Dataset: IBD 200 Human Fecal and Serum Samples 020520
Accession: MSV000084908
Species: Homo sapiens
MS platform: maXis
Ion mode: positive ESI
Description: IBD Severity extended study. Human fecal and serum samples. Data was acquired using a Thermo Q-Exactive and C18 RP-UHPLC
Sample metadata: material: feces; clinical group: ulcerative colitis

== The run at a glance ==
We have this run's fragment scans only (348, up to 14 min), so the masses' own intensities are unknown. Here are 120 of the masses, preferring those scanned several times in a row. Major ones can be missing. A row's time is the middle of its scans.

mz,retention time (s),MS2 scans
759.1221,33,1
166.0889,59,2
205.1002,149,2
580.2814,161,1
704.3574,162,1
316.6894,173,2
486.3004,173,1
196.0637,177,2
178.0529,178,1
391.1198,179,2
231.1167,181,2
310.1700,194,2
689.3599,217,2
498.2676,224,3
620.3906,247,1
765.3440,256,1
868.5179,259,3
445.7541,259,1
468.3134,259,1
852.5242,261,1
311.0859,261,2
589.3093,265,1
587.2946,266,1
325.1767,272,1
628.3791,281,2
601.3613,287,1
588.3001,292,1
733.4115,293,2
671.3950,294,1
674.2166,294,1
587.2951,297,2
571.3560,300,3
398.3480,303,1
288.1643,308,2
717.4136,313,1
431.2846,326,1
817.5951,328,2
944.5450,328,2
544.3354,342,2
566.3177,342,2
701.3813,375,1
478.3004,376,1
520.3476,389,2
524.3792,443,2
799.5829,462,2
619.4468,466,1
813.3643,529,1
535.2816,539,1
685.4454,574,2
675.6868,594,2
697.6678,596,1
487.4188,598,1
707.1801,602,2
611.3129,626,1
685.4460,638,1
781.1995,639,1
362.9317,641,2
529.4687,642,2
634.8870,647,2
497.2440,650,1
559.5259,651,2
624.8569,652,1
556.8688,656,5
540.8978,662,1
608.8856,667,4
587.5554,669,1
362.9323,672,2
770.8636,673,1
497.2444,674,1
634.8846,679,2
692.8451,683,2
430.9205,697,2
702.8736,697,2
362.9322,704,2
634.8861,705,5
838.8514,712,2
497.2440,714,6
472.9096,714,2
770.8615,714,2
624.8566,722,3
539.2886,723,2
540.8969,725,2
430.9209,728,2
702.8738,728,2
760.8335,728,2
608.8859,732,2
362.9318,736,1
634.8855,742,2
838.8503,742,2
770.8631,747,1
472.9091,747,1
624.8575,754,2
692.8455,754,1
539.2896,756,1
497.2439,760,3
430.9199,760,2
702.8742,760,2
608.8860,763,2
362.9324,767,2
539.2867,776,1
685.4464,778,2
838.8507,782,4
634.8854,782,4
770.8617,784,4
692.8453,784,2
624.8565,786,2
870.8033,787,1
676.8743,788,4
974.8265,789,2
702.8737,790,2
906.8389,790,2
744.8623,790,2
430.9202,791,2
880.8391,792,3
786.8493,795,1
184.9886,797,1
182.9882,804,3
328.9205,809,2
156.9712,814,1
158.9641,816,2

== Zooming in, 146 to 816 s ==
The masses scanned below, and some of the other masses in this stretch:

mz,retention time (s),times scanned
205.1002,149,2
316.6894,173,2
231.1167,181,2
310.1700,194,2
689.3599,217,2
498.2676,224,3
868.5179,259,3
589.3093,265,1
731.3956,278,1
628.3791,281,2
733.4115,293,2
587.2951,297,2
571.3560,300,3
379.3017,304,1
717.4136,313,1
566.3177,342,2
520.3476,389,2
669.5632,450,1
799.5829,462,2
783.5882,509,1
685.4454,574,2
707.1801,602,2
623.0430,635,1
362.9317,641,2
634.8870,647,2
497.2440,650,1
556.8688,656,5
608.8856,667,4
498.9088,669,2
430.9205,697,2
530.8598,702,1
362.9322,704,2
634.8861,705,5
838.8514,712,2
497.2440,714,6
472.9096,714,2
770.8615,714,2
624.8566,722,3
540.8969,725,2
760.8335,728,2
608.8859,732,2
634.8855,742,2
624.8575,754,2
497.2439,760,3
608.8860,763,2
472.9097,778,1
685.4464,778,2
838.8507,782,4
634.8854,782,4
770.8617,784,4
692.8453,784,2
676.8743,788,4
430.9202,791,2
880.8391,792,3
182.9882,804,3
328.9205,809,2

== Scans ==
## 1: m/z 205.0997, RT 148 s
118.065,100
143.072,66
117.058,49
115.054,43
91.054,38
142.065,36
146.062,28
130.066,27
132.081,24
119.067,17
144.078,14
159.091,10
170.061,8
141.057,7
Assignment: Tentatively Tryptophan, NC(Cc1c[nH]c2ccccc12)C(=O)O (C11H12N2O2, [M+H]+). (p = 0.51).
Structure candidates for C11H12N2O2 [M+H]+, most likely first:
Tryptophan, NC(Cc1c[nH]c2ccccc12)C(=O)O (51%)
not listed (49%)

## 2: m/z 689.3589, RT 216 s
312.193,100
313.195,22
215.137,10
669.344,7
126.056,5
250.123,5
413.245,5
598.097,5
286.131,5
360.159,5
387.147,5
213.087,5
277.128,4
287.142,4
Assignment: Ion C33H49N6O10+, likely [M+H]+ of C33H48N6O10; structure open. (p = 0.90). Likely class: Polypeptides. A better scan would help confirm this.
Structure candidates for C33H48N6O10 [M+H]+, most likely first:
CC(C)C(NC(=O)C1CCCN1C(=O)C1CCCN1C(=O)C(NC(=O)C(Cc1ccccc1)NC(=O)C(N)CCC(=O)O)C(C)O)C(=O)O (in silico) (17%)
not listed (83%)

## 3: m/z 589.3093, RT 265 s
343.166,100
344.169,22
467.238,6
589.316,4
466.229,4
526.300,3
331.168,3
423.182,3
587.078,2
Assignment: Tentatively C=CC1=C(C)C(CC2=NC(=Cc3[nH]c(CC4NC(=O)C(C)=C4CC)c(C)c3CCC(=O)O)C(CCC(=O)O)=C2C)NC1=O (C33H40N4O6, [M+H]+). (p = 0.57). Likely class: Tetrapyrroles and derivatives.
Structure candidates for C33H40N4O6 [M+H]+, most likely first:
C=CC1=C(C)C(CC2=NC(=Cc3[nH]c(CC4NC(=O)C(C)=C4CC)c(C)c3CCC(=O)O)C(CCC(=O)O)=C2C)NC1=O (57%)
not listed (43%)

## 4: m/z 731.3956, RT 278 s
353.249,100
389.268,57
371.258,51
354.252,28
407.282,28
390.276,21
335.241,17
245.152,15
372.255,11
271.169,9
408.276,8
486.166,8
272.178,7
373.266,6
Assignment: Ion C36H59O15+, likely [M+H]+ of C36H58O15; structure open. (p = 0.81). Likely class: Steroids and steroid derivatives.
Structure candidates for C36H58O15 [M+H]+, most likely first:
CC(CCC(=O)O)C1CCC2C3C(O)CC4CC(OC5OC(CO)C(OC6OC(CO)C(O)C(O)C6O)C(O)C5O)CCC4(C)C3CC(=O)C12C (in silico) (7%)
CC(CCC(=O)OC1OC(COC2OC(CO)C(O)C(O)C2O)C(O)C(O)C1O)C1CCC2C3C(=O)CC4CC(O)CCC4(C)C3CC(O)C12C (in silico) (4%)
not listed (89%)

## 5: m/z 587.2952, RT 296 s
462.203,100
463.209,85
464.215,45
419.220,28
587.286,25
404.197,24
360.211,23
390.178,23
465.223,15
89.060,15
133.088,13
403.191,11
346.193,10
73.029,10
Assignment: Assigned product ions: 464.215 C26H30N3O5+, 463.209 C28H31O6+, 390.178 C23H24N3O3+. Ion formula probably C33H39N4O6+. (p = 0.74). Likely class: Tetrapyrroles and derivatives.
Structure candidates for C33H38N4O6 [M+H]+, most likely first:
C=CC1=C(C)C(=O)NC1=CC1=NC(=Cc2[nH]c(CC3NC(=O)C(CC)=C3C)c(C)c2CCC(=O)O)C(CCC(=O)O)=C1C (in silico) (10%)
not listed (90%)

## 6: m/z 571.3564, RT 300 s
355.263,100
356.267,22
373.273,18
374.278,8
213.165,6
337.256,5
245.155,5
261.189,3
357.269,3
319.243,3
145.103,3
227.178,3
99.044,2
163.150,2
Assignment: Composition C30H51O10+; not identified further. Some main peaks are unassigned, so the spectrum may be mixed.

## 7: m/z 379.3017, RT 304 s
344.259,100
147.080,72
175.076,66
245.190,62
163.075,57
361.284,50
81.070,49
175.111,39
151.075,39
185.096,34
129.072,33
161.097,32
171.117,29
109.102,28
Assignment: Ion formula probably C22H39N2O3+. (p = 0.74)

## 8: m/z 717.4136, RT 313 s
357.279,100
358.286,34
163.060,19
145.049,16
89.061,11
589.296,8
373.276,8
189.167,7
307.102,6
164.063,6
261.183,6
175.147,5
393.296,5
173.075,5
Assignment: Ion C36H61O14+, likely [M+H]+ of C36H60O14; structure open. (p = 0.78) Likely class: Steroids and steroid derivatives.

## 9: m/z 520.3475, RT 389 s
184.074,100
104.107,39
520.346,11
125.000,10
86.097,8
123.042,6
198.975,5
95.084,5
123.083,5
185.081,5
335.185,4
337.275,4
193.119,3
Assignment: Ion C26H51NO7P+, likely [M+H]+ of C26H50NO7P; structure open. (p = 0.95) Likely class: Glycerophospholipids.

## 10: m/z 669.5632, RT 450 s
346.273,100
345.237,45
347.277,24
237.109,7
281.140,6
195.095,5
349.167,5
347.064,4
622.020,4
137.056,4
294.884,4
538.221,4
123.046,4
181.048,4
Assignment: Ion formula probably C40H74N2NaO4+. (p = 0.76)

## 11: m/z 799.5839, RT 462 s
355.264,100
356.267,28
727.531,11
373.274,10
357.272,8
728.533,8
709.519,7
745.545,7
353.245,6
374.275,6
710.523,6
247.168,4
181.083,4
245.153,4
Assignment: Tentatively CC(CCC(=O)OC1CCC2(C)C(C1)CC(O)C1C2CC(O)C2(C)C(C(C)CCC(=O)O)CCC12)C1CCC2C3C(O)CC4CC(O)CCC4(C)C3CC(O)C12C or a related isomer (C48H78O9, [M+H]+). (p = 0.51).
Structure candidates for C48H78O9 [M+H]+, most likely first:
CC(CCC(=O)OC1CCC2(C)C(C1)CC(O)C1C2CC(O)C2(C)C(C(C)CCC(=O)O)CCC12)C1CCC2C3C(O)CC4CC(O)CCC4(C)C3CC(O)C12C (22%)
CC(CCC(=O)OC(=O)CCC(C)C1CCC2C3C(O)CC4CC(O)CCC4(C)C3CC(O)C12C)C1CCC2C3C(O)CC4CC(O)CCC4(C)C3CC(O)C12C (22%)
not listed (56%)

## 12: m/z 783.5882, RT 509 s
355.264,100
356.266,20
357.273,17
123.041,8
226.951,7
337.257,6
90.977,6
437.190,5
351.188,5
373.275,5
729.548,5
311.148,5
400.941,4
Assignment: Assigned ions: 729.548 C48H73O5+, 373.275 C24H37O3+, 355.264 C24H35O2+, 337.257 C17H37O6+, 311.148 C16H23O6+. Ion formula probably C48H79O8+. (p = 0.63).
Structure candidates for C48H78O8 [M+H]+, most likely first:
CC(CCC(=O)O)C1CCC2C3C(O)CC4CC(OC(=O)CCC(C)C5CCC6C7C(O)CC8CC(O)CCC8(C)C7CC(O)C56C)CCC4(C)C3CCC12C (25%)
CC(CCC(=O)OC(=O)CCC(C)C1CCC2C3C(O)CC4CC(O)CCC4(C)C3CC(O)C12C)C1CCC2C3C(O)CC4CC(O)CCC4(C)C3CCC12C (16%)
CC(CCC(=O)OC1CCC2(C)C(C1)CC(O)C1C2CC(O)C2(C)C(C(C)CCC(=O)O)CCC12)C1CCC2C3C(O)CC4CC(O)CCC4(C)C3CCC12C (12%)
CC(CCC(=O)OC1CCC2(C)C(C1)CC(O)C1C2CC(O)C2(C)C(C(C)CCC(=O)O)CCC12)C1CCC2C3CCC4CC(O)CCC4(C)C3CC(O)C12C (5%)
not listed (42%)

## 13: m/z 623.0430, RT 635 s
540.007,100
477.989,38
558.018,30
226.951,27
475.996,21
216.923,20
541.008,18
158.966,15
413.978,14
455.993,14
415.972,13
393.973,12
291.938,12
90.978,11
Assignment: Likely inorganic or metal-containing ion. A better scan would help confirm this. (p = 0.67)

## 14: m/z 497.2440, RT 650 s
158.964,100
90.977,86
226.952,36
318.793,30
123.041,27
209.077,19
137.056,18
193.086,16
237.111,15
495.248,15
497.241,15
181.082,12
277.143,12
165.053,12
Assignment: Probably not a sample metabolite as such: magnesium adduct ion, MgC18H39N3O11+. (p = 0.54)

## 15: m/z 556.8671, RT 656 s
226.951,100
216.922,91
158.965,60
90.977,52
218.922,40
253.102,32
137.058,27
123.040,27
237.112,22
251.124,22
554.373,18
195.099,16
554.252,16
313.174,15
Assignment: Likely inorganic or metal-containing ion. A better scan would help confirm this. (p = 0.62)

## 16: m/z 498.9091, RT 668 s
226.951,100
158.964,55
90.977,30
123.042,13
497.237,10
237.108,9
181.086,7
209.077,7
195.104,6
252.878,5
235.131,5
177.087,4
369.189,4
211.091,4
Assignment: Probably not a sample metabolite as such: salt cluster ion, C7H7O14Na8+. (p = 0.64)

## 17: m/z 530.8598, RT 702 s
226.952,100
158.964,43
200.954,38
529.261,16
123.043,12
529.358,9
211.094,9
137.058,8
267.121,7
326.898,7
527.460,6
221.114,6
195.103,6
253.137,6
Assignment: Likely inorganic or metal-containing ion. (p = 0.80)

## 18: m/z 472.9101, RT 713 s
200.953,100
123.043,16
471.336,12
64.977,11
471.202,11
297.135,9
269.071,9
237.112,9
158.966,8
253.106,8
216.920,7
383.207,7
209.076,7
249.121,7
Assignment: Likely inorganic or metal-containing ion. A better scan would help confirm this. (p = 0.63)

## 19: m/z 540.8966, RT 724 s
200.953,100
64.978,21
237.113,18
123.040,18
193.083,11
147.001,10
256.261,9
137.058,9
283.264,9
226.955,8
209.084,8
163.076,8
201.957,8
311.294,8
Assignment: Likely inorganic or metal-containing ion. A better scan would help confirm this. (p = 0.72)

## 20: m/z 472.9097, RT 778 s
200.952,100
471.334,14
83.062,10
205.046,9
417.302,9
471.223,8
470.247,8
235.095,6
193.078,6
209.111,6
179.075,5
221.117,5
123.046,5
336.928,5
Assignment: Likely inorganic or metal-containing ion. A better scan would help confirm this. (p = 0.67)

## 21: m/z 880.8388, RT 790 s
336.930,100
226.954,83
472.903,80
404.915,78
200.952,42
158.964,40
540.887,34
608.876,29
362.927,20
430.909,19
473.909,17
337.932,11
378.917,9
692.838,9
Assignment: Probably not a sample metabolite as such: salt cluster ion, C10H15O26PNa13+. (p = 0.81)

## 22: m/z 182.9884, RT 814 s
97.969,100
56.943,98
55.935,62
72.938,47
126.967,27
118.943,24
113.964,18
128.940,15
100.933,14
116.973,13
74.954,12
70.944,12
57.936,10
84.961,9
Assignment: Likely inorganic or metal-containing ion. (p = 0.80)

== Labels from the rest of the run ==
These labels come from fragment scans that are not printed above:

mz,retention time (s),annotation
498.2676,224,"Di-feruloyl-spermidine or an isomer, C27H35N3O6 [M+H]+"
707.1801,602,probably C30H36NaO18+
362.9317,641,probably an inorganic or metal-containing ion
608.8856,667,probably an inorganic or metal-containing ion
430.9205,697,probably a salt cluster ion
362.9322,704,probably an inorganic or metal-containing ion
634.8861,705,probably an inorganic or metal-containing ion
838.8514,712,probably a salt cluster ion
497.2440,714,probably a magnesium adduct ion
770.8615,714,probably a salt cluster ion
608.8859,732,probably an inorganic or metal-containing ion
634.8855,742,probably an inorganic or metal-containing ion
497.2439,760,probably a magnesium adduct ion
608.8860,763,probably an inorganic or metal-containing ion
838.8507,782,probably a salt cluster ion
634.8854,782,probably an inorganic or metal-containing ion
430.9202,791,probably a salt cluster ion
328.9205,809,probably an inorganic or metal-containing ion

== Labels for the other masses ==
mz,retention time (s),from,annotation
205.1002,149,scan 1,"tentatively Tryptophan, C11H12N2O2 [M+H]+"
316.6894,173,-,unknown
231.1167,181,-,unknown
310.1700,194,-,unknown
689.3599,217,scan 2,probably C33H48N6O10 [M+H]+
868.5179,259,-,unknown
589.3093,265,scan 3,"tentatively C=CC1=C(C)C(CC2=NC(=Cc3[nH]c(CC4NC(=O)C(C)=C4CC)c(C)c3CCC(=O)O)C(CCC(=O)O)=C2C)NC1=O, C33H40N4O6 [M+H]+"
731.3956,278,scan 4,probably C36H58O15 [M+H]+
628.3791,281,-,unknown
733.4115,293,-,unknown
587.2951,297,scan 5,tentatively C33H39N4O6+
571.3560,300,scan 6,probably C30H51O10+ (the spectrum may be mixed)
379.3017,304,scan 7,tentatively C22H39N2O3+
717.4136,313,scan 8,probably C36H60O14 [M+H]+
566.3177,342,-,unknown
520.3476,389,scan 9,probably C26H50NO7P [M+H]+
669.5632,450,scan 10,tentatively C40H74N2NaO4+
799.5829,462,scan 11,"tentatively CC(CCC(=O)OC1CCC2(C)C(C1)CC(O)C1C2CC(O)C2(C)C(C(C)CCC(=O)O)CCC12)C1CCC2C3C(O)CC4CC(O)CCC4(C)C3CC(O)C12C or an isomer, C48H78O9 [M+H]+"
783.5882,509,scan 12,tentatively C48H79O8+
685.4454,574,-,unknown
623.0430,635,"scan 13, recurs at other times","probably an inorganic or metal-containing ion (perhaps background, or a peak's tail)"
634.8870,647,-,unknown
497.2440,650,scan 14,probably a magnesium adduct ion
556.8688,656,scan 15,probably an inorganic or metal-containing ion
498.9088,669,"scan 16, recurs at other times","probably a salt cluster ion (perhaps background, or a peak's tail)"
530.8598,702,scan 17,probably an inorganic or metal-containing ion
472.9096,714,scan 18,probably an inorganic or metal-containing ion
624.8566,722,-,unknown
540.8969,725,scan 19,probably an inorganic or metal-containing ion
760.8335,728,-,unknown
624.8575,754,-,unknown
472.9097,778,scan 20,probably an inorganic or metal-containing ion
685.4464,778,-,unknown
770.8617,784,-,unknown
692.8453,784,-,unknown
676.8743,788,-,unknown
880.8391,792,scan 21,probably a salt cluster ion
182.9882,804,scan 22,probably an inorganic or metal-containing ion